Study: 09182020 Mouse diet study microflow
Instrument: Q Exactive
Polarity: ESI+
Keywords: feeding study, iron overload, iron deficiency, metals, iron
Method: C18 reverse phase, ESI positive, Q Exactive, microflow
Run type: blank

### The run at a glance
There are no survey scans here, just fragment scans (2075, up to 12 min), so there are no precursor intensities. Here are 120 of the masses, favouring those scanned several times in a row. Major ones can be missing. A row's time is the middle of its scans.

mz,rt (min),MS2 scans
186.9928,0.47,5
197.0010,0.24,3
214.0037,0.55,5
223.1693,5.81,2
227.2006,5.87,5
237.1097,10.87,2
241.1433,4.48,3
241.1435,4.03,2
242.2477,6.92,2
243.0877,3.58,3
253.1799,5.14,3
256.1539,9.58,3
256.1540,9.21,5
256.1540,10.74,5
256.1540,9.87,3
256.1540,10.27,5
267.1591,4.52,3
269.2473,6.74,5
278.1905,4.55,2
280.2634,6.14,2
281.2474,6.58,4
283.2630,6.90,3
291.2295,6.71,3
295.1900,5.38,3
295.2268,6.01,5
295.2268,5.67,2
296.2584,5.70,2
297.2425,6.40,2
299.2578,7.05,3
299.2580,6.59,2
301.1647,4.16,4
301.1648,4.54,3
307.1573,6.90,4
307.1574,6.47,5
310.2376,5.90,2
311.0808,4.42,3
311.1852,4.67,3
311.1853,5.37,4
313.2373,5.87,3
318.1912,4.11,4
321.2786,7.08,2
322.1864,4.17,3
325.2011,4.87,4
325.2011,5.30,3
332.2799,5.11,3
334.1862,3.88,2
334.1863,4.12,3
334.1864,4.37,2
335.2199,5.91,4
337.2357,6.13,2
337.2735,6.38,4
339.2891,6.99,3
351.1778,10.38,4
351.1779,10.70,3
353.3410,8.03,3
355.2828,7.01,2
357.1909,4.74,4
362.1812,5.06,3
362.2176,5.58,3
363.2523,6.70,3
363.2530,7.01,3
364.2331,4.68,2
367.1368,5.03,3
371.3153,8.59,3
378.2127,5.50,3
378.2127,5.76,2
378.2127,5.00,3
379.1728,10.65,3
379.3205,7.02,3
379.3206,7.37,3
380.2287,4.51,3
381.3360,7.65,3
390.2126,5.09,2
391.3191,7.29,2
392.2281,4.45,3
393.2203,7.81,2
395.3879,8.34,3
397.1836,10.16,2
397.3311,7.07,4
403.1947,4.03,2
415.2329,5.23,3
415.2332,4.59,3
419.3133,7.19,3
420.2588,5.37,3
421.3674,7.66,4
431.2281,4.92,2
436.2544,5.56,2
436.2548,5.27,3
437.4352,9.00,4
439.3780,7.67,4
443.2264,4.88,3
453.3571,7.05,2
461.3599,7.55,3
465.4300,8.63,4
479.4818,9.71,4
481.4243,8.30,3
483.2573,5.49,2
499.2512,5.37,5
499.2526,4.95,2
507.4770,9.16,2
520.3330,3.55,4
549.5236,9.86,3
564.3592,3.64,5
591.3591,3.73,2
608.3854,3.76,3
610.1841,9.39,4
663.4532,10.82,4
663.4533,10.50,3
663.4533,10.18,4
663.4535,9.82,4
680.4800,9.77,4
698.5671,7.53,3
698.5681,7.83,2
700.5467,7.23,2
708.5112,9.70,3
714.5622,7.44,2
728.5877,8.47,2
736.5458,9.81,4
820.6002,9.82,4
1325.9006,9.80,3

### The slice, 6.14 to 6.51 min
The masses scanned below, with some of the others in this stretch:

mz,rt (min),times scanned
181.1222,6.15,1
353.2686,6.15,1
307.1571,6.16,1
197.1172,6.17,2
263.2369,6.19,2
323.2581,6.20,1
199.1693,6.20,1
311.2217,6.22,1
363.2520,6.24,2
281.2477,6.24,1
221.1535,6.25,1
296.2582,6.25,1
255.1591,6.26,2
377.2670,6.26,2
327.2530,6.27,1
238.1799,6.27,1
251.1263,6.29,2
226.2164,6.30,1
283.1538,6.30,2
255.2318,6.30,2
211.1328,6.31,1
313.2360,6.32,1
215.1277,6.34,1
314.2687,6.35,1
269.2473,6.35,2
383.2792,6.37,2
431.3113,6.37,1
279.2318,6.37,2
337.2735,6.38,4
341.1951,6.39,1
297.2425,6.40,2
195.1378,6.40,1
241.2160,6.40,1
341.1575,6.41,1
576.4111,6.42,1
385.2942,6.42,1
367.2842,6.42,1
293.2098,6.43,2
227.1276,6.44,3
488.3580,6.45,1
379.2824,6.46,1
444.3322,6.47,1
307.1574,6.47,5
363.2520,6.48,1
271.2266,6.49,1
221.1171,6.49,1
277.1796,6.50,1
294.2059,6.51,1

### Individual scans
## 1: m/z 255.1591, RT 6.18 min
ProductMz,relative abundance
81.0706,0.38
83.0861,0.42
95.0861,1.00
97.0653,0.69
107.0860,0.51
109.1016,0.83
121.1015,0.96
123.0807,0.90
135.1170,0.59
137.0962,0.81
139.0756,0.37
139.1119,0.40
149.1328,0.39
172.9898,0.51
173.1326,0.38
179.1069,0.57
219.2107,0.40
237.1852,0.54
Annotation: C14H23O4+; most likely C14H22O4 as [M+H]+. No structure assigned.
Fragment ions: 179.1069 C11H15O2+; 173.1326 C13H17+; 149.1328 C11H17+; 139.1119 C9H15O+; 139.0756 C8H11O2+; 109.1016 C8H13+; 107.0860 C8H11+; 97.0653 C6H9O+; 95.0861 C7H11+; 83.0861 C6H11+; 81.0706 C6H9+

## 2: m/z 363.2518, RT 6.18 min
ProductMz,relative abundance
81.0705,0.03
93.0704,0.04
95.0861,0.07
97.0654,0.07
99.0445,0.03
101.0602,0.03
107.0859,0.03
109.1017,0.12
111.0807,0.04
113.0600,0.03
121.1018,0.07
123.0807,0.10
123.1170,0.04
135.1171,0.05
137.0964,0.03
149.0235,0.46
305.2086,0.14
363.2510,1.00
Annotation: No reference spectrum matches. No formula scored well. By mass alone: 113.0600 C6H9O2+, 111.0807 C7H11O+, 109.1017 C8H13+, 107.0859 C8H11+, 101.0602 C5H9O2+, 99.0445 C5H7O2+, 97.0654 C6H9O+, 95.0861 C7H11+, 93.0704 C7H9+, 81.0705 C6H9+.

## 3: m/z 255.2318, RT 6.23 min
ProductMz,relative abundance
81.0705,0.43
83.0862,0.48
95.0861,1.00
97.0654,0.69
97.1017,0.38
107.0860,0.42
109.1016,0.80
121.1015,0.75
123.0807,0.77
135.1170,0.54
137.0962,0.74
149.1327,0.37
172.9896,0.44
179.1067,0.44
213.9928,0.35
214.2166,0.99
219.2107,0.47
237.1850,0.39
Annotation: C16H31O2+; most likely C16H30O2 as [M+H]+. No structure assigned.
Fragment ions: 219.2107 C16H27+; 109.1016 C8H13+; 107.0860 C8H11+; 97.1017 C7H13+; 97.0654 C6H9O+; 95.0861 C7H11+; 83.0862 C6H11+; 81.0705 C6H9+

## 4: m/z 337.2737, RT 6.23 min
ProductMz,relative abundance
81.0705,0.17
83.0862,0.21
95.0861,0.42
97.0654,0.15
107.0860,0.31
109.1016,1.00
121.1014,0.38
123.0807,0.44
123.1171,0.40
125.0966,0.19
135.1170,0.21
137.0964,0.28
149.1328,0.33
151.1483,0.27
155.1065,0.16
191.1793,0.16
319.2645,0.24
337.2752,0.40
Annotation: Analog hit: MG 16:1 | [M+H-H2O]+ | delta +26.0157 | +C2H2. 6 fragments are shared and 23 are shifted. Ion formula C21H37O3+. The scaffold is a hypothesis.
Fragment ions: 337.2752 precursor; 155.1065 C9H15O2+; 151.1483 C11H19+; 149.1328 C11H17+; 109.1016 C8H13+; 107.0860 C8H11+; 97.0654 C6H9O+; 95.0861 C7H11+; 83.0862 C6H11+; 81.0705 C6H9+

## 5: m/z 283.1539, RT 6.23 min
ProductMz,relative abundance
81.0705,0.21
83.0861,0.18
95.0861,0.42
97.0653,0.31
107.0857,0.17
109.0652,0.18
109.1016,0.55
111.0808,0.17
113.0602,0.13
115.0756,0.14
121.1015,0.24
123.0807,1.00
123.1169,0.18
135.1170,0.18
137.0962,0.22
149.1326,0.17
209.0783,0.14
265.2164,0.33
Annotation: The ion is C15H23O5+.
Fragment ions: 149.1326 C11H17+; 115.0756 C6H11O2+; 113.0602 C6H9O2+; 111.0808 C7H11O+; 109.1016 C8H13+; 109.0652 C7H9O+; 107.0857 C8H11+; 97.0653 C6H9O+; 95.0861 C7H11+; 83.0861 C6H11+; 81.0705 C6H9+

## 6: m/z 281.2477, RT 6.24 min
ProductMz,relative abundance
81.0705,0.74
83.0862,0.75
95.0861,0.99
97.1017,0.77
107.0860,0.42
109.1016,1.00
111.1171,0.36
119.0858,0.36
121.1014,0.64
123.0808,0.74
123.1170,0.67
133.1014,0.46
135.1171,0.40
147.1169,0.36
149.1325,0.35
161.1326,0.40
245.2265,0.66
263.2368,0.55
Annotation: The ion is C18H33O2+. Likely class: Fatty Acyls.
Fragment ions: 263.2368 C18H31O+; 245.2265 C18H29+; 149.1325 C11H17+; 147.1169 C11H15+; 133.1014 C10H13+; 119.0858 C9H11+; 111.1171 C8H15+; 109.1016 C8H13+; 107.0860 C8H11+; 97.1017 C7H13+; 95.0861 C7H11+; 83.0862 C6H11+; 81.0705 C6H9+

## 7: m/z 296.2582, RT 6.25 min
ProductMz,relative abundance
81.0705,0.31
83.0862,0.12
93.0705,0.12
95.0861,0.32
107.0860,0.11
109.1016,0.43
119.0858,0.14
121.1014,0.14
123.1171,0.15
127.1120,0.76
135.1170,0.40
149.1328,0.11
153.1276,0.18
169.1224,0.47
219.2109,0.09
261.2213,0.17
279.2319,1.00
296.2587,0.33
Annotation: The ion is C18H34NO2+.
Fragment ions: 296.2587 precursor; 279.2319 C18H31O2+; 261.2213 C18H29O+; 219.2109 C16H27+; 169.1224 C10H17O2+; 153.1276 C10H17O+; 149.1328 C11H17+; 127.1120 C8H15O+; 119.0858 C9H11+; 109.1016 C8H13+; 107.0860 C8H11+; 95.0861 C7H11+; 93.0705 C7H9+; 83.0862 C6H11+; 81.0705 C6H9+

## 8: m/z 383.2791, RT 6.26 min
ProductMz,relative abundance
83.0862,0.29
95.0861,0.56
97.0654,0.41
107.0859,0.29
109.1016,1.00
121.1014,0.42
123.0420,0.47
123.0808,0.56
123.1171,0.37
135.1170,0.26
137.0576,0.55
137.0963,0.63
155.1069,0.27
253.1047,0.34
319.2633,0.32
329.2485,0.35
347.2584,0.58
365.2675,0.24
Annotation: C22H39O5+; most likely C22H38O5 as [M+H]+. No structure assigned.
Fragment ions: 347.2584 C22H35O3+; 329.2485 C22H33O2+; 319.2633 C21H35O2+; 155.1069 C9H15O2+; 109.1016 C8H13+; 107.0859 C8H11+; 97.0654 C6H9O+; 95.0861 C7H11+; 83.0862 C6H11+

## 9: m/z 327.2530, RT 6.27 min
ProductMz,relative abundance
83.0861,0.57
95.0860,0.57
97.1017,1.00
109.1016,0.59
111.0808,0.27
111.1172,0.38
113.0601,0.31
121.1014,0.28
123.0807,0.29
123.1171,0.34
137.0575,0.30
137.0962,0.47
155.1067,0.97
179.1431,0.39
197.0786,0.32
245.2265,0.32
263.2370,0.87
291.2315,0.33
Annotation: Level 3: related to FA 18:2, with +CH2O2 (+46.0055 Da). (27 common, 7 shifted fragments) Ion C19H35O4+, neutral C19H34O4. The scaffold is a hypothesis.
Fragment ions: 263.2370 C18H31O+; 245.2265 C18H29+; 179.1431 C12H19O+; 155.1067 C9H15O2+; 113.0601 C6H9O2+; 111.1172 C8H15+; 111.0808 C7H11O+; 109.1016 C8H13+; 97.1017 C7H13+; 95.0860 C7H11+; 83.0861 C6H11+

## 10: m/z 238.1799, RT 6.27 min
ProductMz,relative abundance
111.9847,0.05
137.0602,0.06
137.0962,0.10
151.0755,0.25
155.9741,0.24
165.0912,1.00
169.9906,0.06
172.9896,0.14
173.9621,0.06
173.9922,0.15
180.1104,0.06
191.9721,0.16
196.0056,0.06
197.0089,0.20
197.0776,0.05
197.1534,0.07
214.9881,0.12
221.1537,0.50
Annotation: The ion is C14H24NO2+.
Fragment ions: 221.1537 C14H21O2+; 197.1534 C12H21O2+; 165.0912 C10H13O2+; 151.0755 C9H11O2+; 137.0602 C8H9O2+

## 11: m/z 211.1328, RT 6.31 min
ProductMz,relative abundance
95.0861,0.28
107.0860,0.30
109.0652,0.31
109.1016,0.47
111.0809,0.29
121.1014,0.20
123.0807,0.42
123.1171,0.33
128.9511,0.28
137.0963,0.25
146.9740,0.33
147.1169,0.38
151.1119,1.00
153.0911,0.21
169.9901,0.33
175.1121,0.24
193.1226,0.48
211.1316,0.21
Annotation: The ion is C12H19O3+.
Fragment ions: 211.1316 precursor; 193.1226 C12H17O2+; 175.1121 C12H15O+; 153.0911 C9H13O2+; 151.1119 C10H15O+; 147.1169 C11H15+; 111.0809 C7H11O+; 109.1016 C8H13+; 109.0652 C7H9O+; 107.0860 C8H11+; 95.0861 C7H11+

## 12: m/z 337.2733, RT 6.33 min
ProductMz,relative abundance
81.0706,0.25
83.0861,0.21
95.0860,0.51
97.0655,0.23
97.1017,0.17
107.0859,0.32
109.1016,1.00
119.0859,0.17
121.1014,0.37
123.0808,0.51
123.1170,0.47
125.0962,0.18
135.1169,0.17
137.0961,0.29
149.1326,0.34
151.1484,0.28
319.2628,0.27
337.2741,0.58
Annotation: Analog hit: FA 20:3 | [M+H]+ | delta +30.0106 | +CH2O. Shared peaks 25, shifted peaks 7. Likely C21H36O3, observed as [M+H]+. The formula is firmer than the structure.
Fragment ions: 337.2741 precursor; 151.1484 C11H19+; 149.1326 C11H17+; 119.0859 C9H11+; 109.1016 C8H13+; 107.0859 C8H11+; 97.1017 C7H13+; 97.0655 C6H9O+; 95.0860 C7H11+; 83.0861 C6H11+; 81.0706 C6H9+

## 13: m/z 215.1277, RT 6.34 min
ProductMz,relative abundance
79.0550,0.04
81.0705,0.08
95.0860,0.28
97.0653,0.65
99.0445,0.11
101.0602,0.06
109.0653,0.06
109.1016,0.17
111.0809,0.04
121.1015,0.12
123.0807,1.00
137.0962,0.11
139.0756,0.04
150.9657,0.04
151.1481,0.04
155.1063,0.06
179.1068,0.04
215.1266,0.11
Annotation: C11H19O4+; most likely C11H18O4 as [M+H]+. No structure assigned.
Fragment ions: 215.1266 precursor; 179.1068 C11H15O2+; 155.1063 C9H15O2+; 109.1016 C8H13+; 109.0653 C7H9O+; 101.0602 C5H9O2+; 99.0445 C5H7O2+; 97.0653 C6H9O+; 95.0860 C7H11+; 81.0705 C6H9+; 79.0550 C6H7+

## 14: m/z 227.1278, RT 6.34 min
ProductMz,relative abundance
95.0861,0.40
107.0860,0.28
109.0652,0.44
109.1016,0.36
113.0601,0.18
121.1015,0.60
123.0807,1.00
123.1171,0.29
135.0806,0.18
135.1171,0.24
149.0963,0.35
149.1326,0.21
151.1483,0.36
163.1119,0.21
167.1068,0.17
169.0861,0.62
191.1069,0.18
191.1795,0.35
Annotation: C12H19O4+; most likely C12H18O4 as [M+H]+. No structure assigned.
Fragment ions: 191.1069 C12H15O2+; 169.0861 C9H13O3+; 167.1068 C10H15O2+; 163.1119 C11H15O+; 149.1326 C11H17+; 149.0963 C10H13O+; 135.0806 C9H11O+; 113.0601 C6H9O2+; 109.1016 C8H13+; 109.0652 C7H9O+; 107.0860 C8H11+; 95.0861 C7H11+

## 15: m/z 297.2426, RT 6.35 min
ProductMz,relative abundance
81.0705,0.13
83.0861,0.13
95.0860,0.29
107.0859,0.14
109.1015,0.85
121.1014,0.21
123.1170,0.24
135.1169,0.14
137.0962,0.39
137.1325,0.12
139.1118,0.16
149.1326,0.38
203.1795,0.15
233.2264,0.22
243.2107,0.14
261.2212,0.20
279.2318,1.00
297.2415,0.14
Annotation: The ion is C18H33O3+.
Fragment ions: 297.2415 precursor; 279.2318 C18H31O2+; 261.2212 C18H29O+; 243.2107 C18H27+; 233.2264 C17H29+; 203.1795 C15H23+; 149.1326 C11H17+; 139.1118 C9H15O+; 137.1325 C10H17+; 109.1015 C8H13+; 107.0859 C8H11+; 95.0860 C7H11+; 83.0861 C6H11+; 81.0705 C6H9+

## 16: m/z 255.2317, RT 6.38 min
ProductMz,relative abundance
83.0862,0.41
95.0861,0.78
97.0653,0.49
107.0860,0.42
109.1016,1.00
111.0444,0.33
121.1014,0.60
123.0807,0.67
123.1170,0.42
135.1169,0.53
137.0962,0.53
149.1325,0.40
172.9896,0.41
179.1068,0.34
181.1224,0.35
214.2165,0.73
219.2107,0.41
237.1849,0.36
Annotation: C16H31O2+; most likely C16H30O2 as [M+H]+. No structure assigned.
Fragment ions: 219.2107 C16H27+; 109.1016 C8H13+; 107.0860 C8H11+; 97.0653 C6H9O+; 95.0861 C7H11+; 83.0862 C6H11+

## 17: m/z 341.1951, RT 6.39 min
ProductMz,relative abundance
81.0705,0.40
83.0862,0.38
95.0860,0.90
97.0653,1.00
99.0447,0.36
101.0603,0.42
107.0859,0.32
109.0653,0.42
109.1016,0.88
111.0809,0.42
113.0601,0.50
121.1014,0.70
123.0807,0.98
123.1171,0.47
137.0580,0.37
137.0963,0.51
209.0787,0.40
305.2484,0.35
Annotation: Best ion formula, uncertain: C18H29O6+.
Fragment ions: 113.0601 C6H9O2+; 111.0809 C7H11O+; 109.1016 C8H13+; 109.0653 C7H9O+; 107.0859 C8H11+; 101.0603 C5H9O2+; 99.0447 C5H7O2+; 97.0653 C6H9O+; 95.0860 C7H11+; 83.0862 C6H11+; 81.0705 C6H9+

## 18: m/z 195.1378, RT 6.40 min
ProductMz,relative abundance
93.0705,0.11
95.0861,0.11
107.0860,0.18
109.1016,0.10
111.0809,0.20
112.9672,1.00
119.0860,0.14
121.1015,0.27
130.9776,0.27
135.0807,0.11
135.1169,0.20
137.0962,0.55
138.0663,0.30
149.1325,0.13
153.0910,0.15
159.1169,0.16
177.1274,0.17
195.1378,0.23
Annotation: The ion is C12H19O2+.
Fragment ions: 195.1378 precursor; 177.1274 C12H17O+; 159.1169 C12H15+; 153.0910 C9H13O2+; 149.1325 C11H17+; 135.0807 C9H11O+; 119.0860 C9H11+; 111.0809 C7H11O+; 109.1016 C8H13+; 107.0860 C8H11+; 95.0861 C7H11+; 93.0705 C7H9+

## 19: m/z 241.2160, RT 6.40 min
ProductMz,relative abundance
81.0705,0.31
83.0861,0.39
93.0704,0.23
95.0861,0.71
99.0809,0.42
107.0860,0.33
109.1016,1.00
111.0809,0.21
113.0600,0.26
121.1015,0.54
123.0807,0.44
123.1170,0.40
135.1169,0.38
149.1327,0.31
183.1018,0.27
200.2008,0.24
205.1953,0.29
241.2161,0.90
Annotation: C15H29O2+; most likely C15H28O2 as [M+H]+. No structure assigned.
Fragment ions: 241.2161 precursor; 205.1953 C15H25+; 113.0600 C6H9O2+; 111.0809 C7H11O+; 109.1016 C8H13+; 107.0860 C8H11+; 99.0809 C6H11O+; 95.0861 C7H11+; 93.0704 C7H9+; 83.0861 C6H11+; 81.0705 C6H9+

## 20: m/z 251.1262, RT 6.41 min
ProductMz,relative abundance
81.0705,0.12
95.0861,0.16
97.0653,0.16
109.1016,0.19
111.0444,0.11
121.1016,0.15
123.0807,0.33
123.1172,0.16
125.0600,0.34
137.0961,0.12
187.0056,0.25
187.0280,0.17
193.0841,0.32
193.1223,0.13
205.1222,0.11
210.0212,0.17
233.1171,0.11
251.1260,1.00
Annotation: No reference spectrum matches. No formula scored well. Mass differences fit H2O to 233.1171, CH2O2 to 205.1222. By mass alone: 125.0600 C7H9O2+, 111.0444 C6H7O2+, 109.1016 C8H13+, 97.0653 C6H9O+, 95.0861 C7H11+, 81.0705 C6H9+.

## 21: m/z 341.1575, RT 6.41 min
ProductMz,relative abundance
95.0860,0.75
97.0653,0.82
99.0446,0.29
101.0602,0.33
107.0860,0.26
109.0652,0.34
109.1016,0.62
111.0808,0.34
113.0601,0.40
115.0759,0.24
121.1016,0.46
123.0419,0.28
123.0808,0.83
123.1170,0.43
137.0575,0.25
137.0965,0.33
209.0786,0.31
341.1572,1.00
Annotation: The ion is C15H26NaO7+. This ion alone may not settle the call.
Fragment ions: 341.1572 precursor; 209.0786 C9H14NaO4+; 137.0575 C6H10NaO2+; 115.0759 C6H11O2+; 113.0601 C6H9O2+; 111.0808 C7H11O+; 109.1016 C8H13+; 109.0652 C7H9O+; 107.0860 C8H11+; 101.0602 C5H9O2+; 99.0446 C5H7O2+; 97.0653 C6H9O+; 95.0860 C7H11+

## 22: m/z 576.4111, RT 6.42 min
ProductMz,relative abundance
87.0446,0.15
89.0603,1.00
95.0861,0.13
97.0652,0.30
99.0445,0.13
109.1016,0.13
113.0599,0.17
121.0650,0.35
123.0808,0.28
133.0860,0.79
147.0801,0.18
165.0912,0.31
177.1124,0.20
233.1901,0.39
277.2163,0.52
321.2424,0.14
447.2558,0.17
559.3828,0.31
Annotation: C30H58NO9+; most likely C30H54O9 as [M+NH4]+. No structure assigned.
Fragment ions: 277.2163 C18H29O2+; 233.1901 C16H25O+; 177.1124 C8H17O4+; 165.0912 C10H13O2+; 147.0801 C10H11O+; 133.0860 C6H13O3+; 121.0650 C8H9O+; 113.0599 C6H9O2+; 109.1016 C8H13+; 99.0445 C5H7O2+; 97.0652 C6H9O+; 95.0861 C7H11+; 89.0603 C4H9O2+; 87.0446 C4H7O2+
Ranked candidates for C30H54O9 [M+NH4]+: Anapoe-X-114, CC(C)(C)CC(C)(C)c1ccc(OCCOCCOCCOCCOCCOCCOCCOCCO)cc1, p=0.53; CCCCCCCCc1ccc(OCCOCCOCCOCCOCCOCCOCCOCCO)cc1, p=0.11; something else, p=0.36

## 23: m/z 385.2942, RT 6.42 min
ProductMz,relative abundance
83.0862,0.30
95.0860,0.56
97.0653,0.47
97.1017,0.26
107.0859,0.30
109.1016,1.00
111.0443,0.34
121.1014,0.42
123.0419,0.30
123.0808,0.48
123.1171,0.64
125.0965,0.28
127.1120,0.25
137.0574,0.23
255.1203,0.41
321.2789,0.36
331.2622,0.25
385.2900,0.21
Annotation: C22H41O5+; most likely C22H40O5 as [M+H]+. No structure assigned.
Fragment ions: 321.2789 C21H37O2+; 127.1120 C8H15O+; 111.0443 C6H7O2+; 109.1016 C8H13+; 107.0859 C8H11+; 97.1017 C7H13+; 97.0653 C6H9O+; 95.0860 C7H11+; 83.0862 C6H11+

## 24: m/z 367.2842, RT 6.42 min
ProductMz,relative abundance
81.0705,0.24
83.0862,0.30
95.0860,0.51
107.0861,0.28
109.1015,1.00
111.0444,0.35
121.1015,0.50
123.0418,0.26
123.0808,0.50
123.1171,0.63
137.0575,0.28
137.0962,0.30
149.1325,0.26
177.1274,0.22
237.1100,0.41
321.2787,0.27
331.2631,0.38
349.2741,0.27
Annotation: Comes out with scan 23, and together they fit one molecule, C22H40O5, as [M+H]+ there and [M+H-H2O]+ here. So this ion is probably C22H39O4+.
Fragment ions: 349.2741 C22H37O3+; 331.2631 C22H35O2+; 321.2787 C21H37O2+; 177.1274 C12H17O+; 149.1325 C11H17+; 111.0444 C6H7O2+; 109.1015 C8H13+; 107.0861 C8H11+; 95.0860 C7H11+; 83.0862 C6H11+; 81.0705 C6H9+

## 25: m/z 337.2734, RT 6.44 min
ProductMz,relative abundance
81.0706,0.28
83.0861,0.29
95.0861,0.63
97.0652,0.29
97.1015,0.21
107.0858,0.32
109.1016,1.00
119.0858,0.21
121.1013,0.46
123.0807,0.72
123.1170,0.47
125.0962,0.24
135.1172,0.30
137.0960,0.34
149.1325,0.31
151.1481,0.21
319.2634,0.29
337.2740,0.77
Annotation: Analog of FA 20:3; mass difference +30.0106, +CH2O. 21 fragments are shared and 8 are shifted. Formula C21H36O3, [M+H]+. Treat the relationship as a lead only.
Fragment ions: 337.2740 precursor; 319.2634 C21H35O2+; 151.1481 C11H19+; 149.1325 C11H17+; 119.0858 C9H11+; 109.1016 C8H13+; 107.0858 C8H11+; 97.1015 C7H13+; 97.0652 C6H9O+; 95.0861 C7H11+; 83.0861 C6H11+; 81.0706 C6H9+

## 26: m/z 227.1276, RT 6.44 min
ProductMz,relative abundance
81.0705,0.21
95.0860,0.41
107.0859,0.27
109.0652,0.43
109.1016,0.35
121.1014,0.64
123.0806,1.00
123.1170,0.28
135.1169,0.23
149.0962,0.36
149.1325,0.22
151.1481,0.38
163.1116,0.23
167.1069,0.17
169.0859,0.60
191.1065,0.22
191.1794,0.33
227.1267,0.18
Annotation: C12H19O4+; most likely C12H18O4 as [M+H]+. No structure assigned.
Fragment ions: 227.1267 precursor; 191.1065 C12H15O2+; 169.0859 C9H13O3+; 167.1069 C10H15O2+; 163.1116 C11H15O+; 149.1325 C11H17+; 149.0962 C10H13O+; 109.1016 C8H13+; 109.0652 C7H9O+; 107.0859 C8H11+; 95.0860 C7H11+; 81.0705 C6H9+

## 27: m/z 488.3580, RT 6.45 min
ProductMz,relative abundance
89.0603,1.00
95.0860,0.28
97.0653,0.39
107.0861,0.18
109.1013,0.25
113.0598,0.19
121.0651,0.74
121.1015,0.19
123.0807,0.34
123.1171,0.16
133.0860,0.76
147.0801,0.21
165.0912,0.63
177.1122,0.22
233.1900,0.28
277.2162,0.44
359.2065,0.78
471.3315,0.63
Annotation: C26H50NO7+; most likely C26H46O7 as [M+NH4]+. No structure assigned. Likely class: Benzene and substituted derivatives.
Fragment ions: 471.3315 C26H47O7+; 359.2065 C18H31O7+; 233.1900 C16H25O+; 165.0912 C10H13O2+; 147.0801 C10H11O+; 121.0651 C8H9O+; 113.0598 C6H9O2+; 109.1013 C8H13+; 107.0861 C8H11+; 97.0653 C6H9O+; 95.0860 C7H11+
Ranked candidates for C26H46O7 [M+NH4]+: CC(C)(C)CC(C)(C)c1ccc(OCCOCCOCCOCCOCCOCCO)cc1, p=0.51; something else, p=0.49

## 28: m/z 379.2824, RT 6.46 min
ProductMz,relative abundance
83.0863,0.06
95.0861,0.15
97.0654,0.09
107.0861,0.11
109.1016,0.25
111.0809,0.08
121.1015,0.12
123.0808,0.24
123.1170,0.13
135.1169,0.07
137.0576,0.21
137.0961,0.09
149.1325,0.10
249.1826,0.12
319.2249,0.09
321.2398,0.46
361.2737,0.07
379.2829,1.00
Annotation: Likely the lipid MG 18:1 (C21H40O4, [M+Na]+). This ion alone may not settle the call.
Fragment ions: 379.2829 precursor; 361.2737 C21H38NaO3+; 321.2398 C18H34NaO3+; 319.2249 C18H32NaO3+; 249.1826 C14H26NaO2+; 149.1325 C11H17+; 137.0576 C6H10NaO2+; 111.0809 C7H11O+; 109.1016 C8H13+; 107.0861 C8H11+; 97.0654 C6H9O+; 95.0861 C7H11+; 83.0863 C6H11+

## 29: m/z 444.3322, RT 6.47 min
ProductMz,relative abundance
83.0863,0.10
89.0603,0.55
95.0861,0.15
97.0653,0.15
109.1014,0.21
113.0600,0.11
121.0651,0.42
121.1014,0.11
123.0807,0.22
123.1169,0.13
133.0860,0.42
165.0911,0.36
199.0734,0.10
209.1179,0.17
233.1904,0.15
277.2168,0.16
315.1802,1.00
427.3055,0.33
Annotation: Tentatively CC(C)(C)CC(C)(C)c1ccc(OCCOCCOCCOCCOCCO)cc1 or a related isomer (C24H42O6, [M+NH4]+). Likely class: Benzene and substituted derivatives.
Fragment ions: 427.3055 C24H43O6+; 315.1802 C16H27O6+; 233.1904 C16H25O+; 209.1179 C12H17O3+; 165.0911 C10H13O2+; 121.0651 C8H9O+; 113.0600 C6H9O2+; 109.1014 C8H13+; 97.0653 C6H9O+; 95.0861 C7H11+; 83.0863 C6H11+
Ranked candidates for C24H42O6 [M+NH4]+: CC(C)(C)CC(C)(C)c1ccc(OCCOCCOCCOCCOCCO)cc1, p=0.35; something else, p=0.65

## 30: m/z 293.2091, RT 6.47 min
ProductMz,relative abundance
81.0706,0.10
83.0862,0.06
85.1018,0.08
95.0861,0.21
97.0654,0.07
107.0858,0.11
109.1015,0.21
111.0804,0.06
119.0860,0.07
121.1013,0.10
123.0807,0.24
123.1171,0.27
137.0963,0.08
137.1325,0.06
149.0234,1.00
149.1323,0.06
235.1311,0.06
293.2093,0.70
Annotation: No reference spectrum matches. Ranked ion formulas (unconfirmed): C16H30NaO3+ 0.14. By mass alone: 149.1323 C11H17+, 137.1325 C10H17+, 109.1015 C8H13+, 97.0654 C6H9O+, 95.0861 C7H11+, 85.1018 C6H13+, 83.0862 C6H11+, 81.0706 C6H9+.

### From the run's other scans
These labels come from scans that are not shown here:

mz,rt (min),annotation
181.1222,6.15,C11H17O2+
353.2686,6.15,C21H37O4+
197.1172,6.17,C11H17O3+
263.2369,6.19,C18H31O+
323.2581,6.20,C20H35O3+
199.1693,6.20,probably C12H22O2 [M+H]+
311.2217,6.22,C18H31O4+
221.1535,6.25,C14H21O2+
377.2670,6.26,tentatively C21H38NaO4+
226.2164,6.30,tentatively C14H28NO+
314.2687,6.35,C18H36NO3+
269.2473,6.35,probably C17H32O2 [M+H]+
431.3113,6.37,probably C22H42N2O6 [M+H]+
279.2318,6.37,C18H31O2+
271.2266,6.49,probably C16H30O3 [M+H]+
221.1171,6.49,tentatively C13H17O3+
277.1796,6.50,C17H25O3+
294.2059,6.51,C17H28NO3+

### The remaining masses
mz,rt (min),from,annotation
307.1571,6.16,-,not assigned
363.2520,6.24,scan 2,not assigned
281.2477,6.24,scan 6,C18H33O2+
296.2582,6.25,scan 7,C18H34NO2+
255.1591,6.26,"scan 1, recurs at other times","probably C14H22O4 [M+H]+ (perhaps background, or a peak's tail)"
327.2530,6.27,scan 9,C19H35O4+
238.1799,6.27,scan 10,C14H24NO2+
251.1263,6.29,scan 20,not assigned
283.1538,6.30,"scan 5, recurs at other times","C15H23O5+ (perhaps background, or a peak's tail)"
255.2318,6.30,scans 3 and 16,probably C16H30O2 [M+H]+
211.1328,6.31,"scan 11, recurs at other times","C12H19O3+ (perhaps background, or a peak's tail)"
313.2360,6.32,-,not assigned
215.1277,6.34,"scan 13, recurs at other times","probably C11H18O4 [M+H]+ (perhaps background, or a peak's tail)"
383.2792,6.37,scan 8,probably C22H38O5 [M+H]+
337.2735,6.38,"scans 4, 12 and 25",probably C21H36O3 [M+H]+
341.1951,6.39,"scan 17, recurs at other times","tentatively C18H29O6+ (perhaps background, or a peak's tail)"
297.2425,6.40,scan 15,C18H33O3+
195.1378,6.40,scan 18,C12H19O2+
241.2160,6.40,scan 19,probably C15H28O2 [M+H]+
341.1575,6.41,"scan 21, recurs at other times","probably C15H26NaO7+ (perhaps background, or a peak's tail)"
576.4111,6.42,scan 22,probably C30H54O9 [M+NH4]+
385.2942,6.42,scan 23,probably C22H40O5 [M+H]+
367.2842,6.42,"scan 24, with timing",probably [M+H-H2O]+ of the molecule that gives 385.2942 (C22H40O5)
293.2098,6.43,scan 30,not assigned
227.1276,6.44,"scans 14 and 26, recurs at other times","probably C12H18O4 [M+H]+ (perhaps background, or a peak's tail)"
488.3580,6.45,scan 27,probably C26H46O7 [M+NH4]+
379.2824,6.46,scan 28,"likely MG 18:1, C21H40O4 [M+Na]+"
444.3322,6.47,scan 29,"tentatively CC(C)(C)CC(C)(C)c1ccc(OCCOCCOCCOCCOCCO)cc1 or an isomer, C24H42O6 [M+NH4]+, usually a lab contaminant"
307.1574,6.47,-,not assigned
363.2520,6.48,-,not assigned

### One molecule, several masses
- At 6.42 min, 2 masses probably come from one molecule, C22H40O5: 385.2942 [M+H]+ and 367.2842 [M+H-H2O]+.